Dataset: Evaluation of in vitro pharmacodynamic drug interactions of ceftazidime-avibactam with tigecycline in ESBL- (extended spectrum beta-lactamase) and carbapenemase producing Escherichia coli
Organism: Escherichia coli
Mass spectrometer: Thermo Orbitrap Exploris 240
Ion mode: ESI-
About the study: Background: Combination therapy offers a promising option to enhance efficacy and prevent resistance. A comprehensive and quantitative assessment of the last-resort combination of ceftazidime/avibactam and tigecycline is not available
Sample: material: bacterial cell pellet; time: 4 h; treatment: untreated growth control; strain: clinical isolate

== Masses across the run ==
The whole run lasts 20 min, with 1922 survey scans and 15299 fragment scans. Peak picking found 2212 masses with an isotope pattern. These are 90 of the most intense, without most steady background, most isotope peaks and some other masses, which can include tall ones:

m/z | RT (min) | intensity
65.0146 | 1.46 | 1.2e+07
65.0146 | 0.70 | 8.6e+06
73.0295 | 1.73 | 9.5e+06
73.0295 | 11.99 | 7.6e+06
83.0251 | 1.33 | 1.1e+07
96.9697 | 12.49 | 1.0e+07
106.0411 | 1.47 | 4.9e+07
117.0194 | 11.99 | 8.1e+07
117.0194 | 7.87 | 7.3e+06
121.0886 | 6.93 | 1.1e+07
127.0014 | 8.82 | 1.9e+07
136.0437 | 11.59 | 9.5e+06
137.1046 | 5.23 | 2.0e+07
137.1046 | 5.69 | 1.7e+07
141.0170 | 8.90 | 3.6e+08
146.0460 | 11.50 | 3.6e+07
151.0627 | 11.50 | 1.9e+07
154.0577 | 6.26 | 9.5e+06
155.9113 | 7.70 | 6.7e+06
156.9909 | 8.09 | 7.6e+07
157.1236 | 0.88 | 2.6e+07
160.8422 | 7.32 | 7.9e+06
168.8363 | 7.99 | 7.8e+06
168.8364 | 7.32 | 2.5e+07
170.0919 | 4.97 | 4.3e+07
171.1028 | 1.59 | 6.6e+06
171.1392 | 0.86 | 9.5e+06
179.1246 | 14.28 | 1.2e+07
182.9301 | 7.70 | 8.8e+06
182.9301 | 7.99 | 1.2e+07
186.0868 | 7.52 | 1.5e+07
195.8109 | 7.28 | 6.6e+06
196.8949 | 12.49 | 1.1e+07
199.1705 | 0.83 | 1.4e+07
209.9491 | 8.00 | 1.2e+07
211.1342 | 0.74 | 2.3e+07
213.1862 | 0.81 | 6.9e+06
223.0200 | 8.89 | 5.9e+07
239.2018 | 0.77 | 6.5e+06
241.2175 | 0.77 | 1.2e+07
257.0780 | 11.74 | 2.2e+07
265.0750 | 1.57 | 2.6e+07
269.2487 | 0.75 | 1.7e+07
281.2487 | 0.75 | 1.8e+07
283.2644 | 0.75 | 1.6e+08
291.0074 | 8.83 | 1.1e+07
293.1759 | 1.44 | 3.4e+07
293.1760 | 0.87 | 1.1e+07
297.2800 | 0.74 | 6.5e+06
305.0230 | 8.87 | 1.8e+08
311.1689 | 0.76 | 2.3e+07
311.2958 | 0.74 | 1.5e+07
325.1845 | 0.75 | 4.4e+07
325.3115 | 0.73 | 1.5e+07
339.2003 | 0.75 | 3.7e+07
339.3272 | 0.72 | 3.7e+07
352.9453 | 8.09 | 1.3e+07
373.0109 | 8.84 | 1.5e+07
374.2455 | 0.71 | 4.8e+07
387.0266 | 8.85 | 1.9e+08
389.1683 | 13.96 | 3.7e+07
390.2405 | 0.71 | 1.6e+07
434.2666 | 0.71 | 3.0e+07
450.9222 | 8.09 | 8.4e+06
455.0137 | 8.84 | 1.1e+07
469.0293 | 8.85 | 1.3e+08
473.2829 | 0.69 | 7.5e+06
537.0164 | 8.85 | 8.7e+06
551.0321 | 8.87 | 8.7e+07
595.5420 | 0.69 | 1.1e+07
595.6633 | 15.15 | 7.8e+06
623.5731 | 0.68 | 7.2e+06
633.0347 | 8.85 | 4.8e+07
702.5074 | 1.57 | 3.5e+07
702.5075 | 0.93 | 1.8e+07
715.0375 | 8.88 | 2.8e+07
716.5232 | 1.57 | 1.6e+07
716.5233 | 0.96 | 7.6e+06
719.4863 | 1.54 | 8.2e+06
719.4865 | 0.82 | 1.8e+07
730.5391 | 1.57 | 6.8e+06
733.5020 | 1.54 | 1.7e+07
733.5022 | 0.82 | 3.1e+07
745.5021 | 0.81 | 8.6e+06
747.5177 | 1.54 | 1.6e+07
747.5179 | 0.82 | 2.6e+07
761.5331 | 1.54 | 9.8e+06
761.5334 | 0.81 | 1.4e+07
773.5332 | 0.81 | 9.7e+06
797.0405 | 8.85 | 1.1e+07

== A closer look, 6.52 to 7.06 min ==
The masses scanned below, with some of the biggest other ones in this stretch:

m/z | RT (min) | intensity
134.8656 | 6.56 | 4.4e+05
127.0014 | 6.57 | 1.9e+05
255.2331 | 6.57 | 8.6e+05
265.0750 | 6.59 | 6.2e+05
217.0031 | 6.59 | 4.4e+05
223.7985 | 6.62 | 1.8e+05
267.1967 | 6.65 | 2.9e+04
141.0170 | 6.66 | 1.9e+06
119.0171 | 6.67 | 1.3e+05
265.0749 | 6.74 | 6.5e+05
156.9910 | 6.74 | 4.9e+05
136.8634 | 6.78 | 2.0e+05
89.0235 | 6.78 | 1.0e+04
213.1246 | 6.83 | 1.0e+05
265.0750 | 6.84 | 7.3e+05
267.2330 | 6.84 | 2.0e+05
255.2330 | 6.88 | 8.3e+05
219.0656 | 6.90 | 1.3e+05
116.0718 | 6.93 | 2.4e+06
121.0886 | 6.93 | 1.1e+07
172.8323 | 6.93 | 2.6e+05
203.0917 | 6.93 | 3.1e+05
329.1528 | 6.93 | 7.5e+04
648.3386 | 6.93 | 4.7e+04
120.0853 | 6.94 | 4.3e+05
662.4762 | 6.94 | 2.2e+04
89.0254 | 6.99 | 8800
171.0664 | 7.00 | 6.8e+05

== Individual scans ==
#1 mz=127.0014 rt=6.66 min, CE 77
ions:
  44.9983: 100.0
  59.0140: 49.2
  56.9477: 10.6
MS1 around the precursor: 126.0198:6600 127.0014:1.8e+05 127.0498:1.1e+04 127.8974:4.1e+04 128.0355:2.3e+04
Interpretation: Probably not a sample metabolite as such: salt cluster ion, C3H4O4Na-. A better scan would help confirm this. Estimated probability 0.94.

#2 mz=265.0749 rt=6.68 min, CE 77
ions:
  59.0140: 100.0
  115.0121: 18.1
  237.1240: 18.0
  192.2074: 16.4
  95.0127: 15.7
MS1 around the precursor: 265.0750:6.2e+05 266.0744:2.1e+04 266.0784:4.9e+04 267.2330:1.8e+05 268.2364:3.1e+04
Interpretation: Likely formula C10H18O6S ([M-H]-, ion C10H17O6S-). A better scan would help confirm this. Estimated probability 0.73.
Fragment ions:
  59.0140: C2H3O2-

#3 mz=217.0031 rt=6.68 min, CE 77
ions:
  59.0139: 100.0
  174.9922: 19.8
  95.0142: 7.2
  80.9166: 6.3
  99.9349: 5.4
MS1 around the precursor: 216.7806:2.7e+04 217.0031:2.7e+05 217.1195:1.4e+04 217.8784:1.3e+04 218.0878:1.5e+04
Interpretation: Ion formula probably C4H9O8S-. Another ion of the same compound would help confirm this. Estimated probability 0.67.
Fragment ions:
  174.9922: C2H7O7S-
  59.0139: C2H3O2-

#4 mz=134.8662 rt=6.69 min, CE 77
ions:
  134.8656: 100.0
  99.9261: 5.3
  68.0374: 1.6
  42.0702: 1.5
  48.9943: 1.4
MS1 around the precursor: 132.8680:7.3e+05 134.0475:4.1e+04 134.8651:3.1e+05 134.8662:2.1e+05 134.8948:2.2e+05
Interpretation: Reads as inorganic or metal-containing ion. A better scan would help confirm this. Estimated probability 0.78. The spectrum may be mixed.

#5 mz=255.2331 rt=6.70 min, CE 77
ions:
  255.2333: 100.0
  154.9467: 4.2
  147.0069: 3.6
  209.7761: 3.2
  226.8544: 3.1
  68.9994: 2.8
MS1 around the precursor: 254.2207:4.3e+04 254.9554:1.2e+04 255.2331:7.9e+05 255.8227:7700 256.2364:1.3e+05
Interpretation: Ion formula probably C16H31O2-.

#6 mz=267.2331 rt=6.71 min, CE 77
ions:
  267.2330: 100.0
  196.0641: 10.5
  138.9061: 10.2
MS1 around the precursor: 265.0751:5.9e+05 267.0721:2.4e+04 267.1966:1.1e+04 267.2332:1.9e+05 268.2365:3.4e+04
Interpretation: Ion formula C17H31O2-; adduct and structure open. A better scan would help confirm this.

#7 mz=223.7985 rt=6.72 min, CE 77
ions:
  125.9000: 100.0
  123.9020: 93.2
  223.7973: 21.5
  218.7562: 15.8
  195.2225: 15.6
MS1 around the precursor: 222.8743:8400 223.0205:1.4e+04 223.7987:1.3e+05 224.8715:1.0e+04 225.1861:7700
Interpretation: Reads as inorganic or metal-containing ion. A better scan would help confirm this. Estimated probability 0.78.

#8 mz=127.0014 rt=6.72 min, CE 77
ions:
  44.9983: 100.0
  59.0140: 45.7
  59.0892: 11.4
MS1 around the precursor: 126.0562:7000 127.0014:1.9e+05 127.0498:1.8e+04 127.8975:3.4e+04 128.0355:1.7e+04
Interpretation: Probably not a sample metabolite as such: salt cluster ion, C3H4O4Na-. A better scan would help confirm this. Estimated probability 0.95.

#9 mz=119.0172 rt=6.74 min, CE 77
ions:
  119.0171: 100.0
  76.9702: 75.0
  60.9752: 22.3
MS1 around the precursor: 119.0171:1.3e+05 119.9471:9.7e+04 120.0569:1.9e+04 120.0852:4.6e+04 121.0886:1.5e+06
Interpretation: Ion formula probably C4H7O2S-. Estimated probability 0.51.
Fragment ions:
  119.0171: C4H7O2S- (precursor)
  76.9702: CHO2S-
  60.9752: CHOS-

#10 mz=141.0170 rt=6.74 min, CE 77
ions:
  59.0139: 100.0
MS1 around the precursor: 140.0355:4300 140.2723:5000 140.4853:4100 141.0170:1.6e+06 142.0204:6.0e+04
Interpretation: Ion formula probably C4H6NaO4-. Another ion of the same compound would help confirm this. Estimated probability 0.81.
Fragment ions:
  59.0139: C2H3O2-

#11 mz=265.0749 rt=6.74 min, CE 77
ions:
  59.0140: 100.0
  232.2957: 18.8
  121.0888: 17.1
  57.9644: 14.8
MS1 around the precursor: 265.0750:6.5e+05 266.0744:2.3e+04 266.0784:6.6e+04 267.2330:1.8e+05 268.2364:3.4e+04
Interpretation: Likely formula C10H18O6S ([M-H]-, ion C10H17O6S-). A better scan would help confirm this. Estimated probability 0.73.
Fragment ions:
  59.0140: C2H3O2-

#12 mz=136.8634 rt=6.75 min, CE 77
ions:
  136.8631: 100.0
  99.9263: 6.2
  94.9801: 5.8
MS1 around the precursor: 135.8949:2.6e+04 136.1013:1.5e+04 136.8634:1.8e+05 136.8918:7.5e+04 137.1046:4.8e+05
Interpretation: Reads as inorganic or metal-containing ion. A better scan would help confirm this. Estimated probability 0.74. The spectrum may be mixed.

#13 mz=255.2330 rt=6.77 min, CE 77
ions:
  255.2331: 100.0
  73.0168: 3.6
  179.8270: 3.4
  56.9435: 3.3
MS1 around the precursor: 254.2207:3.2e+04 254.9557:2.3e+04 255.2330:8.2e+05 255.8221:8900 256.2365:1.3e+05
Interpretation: Ion formula C16H31O2-; adduct and structure open.

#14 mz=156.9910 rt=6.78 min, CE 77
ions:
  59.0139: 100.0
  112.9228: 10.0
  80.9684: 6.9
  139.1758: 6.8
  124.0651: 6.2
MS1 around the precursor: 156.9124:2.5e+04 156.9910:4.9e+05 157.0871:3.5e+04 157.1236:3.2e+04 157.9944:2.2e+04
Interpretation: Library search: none. Formula: undetermined. Mass differences fit H3PO4 to 59.0139.

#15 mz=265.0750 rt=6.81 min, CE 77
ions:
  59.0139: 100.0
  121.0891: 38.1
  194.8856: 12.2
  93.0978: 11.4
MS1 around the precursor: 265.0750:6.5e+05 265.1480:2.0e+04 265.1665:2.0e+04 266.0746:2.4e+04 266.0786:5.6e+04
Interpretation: Ion formula probably C10H17O6S-. A better scan would help confirm this. Estimated probability 0.87.
Fragment ions:
  59.0139: C2H3O2-

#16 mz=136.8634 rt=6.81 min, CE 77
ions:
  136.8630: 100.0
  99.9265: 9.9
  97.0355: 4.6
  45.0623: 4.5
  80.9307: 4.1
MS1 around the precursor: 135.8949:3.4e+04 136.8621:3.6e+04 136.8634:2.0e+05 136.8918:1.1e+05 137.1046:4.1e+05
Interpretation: Reads as inorganic or metal-containing ion. A better scan would help confirm this. Estimated probability 0.77. The spectrum may be mixed.

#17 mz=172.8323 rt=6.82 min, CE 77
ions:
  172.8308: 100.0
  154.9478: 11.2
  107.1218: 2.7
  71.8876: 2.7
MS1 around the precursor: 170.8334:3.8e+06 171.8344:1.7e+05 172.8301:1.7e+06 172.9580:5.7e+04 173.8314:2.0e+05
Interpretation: Reads as inorganic or metal-containing ion. Estimated probability 0.80.

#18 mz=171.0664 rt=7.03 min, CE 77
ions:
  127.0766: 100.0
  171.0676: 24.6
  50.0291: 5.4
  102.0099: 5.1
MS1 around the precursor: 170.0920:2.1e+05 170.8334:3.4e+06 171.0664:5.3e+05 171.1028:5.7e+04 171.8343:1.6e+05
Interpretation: Likely formula C8H12O4 ([M-H]-, ion C8H11O4-). Estimated probability 0.94.
Possible structures for C8H12O4 [M-H]- (probability):
  36% 1,4-Cyclohexanedicarboxylic acid, O=C(O)C1CCC(C(=O)O)CC1
  64% something else
Fragment ions:
  171.0676: C8H11O4- (precursor)
  127.0766: C7H11O2-

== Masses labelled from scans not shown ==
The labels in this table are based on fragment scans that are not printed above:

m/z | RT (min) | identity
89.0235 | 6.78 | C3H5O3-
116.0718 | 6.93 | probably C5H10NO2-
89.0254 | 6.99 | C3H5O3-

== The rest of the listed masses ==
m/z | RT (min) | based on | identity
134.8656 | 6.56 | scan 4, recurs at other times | probably an inorganic or metal-containing ion (perhaps background, or a peak's tail)
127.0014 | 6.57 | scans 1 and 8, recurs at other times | probably a salt cluster ion (perhaps background, or a peak's tail)
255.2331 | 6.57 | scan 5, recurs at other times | tentatively C16H31O2- (perhaps background, or a peak's tail)
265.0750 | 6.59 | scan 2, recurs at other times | probably C10H18O6S [M-H]- (perhaps background, or a peak's tail)
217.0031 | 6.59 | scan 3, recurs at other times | tentatively C4H9O8S- (perhaps background, or a peak's tail)
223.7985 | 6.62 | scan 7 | probably an inorganic or metal-containing ion
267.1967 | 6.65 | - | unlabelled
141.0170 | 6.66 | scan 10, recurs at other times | tentatively C4H6NaO4- (perhaps background, or a peak's tail)
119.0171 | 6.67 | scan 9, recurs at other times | tentatively C4H7O2S- (perhaps background, or a peak's tail)
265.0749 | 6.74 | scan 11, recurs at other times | probably C10H18O6S [M-H]- (perhaps background, or a peak's tail)
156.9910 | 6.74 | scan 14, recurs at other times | unlabelled (perhaps background, or a peak's tail)
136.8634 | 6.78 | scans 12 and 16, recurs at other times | probably an inorganic or metal-containing ion (perhaps background, or a peak's tail)
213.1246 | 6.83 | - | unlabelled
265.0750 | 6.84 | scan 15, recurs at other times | tentatively C10H17O6S- (perhaps background, or a peak's tail)
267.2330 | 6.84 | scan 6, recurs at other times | probably C17H31O2- (perhaps background, or a peak's tail)
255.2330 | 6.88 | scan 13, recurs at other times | probably C16H31O2- (perhaps background, or a peak's tail)
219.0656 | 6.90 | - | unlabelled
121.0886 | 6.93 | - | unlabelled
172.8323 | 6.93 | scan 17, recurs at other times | probably an inorganic or metal-containing ion (perhaps background, or a peak's tail)
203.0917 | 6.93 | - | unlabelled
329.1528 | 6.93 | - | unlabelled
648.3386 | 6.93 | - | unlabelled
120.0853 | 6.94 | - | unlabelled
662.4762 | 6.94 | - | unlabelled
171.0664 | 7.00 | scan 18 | probably C8H12O4 [M-H]-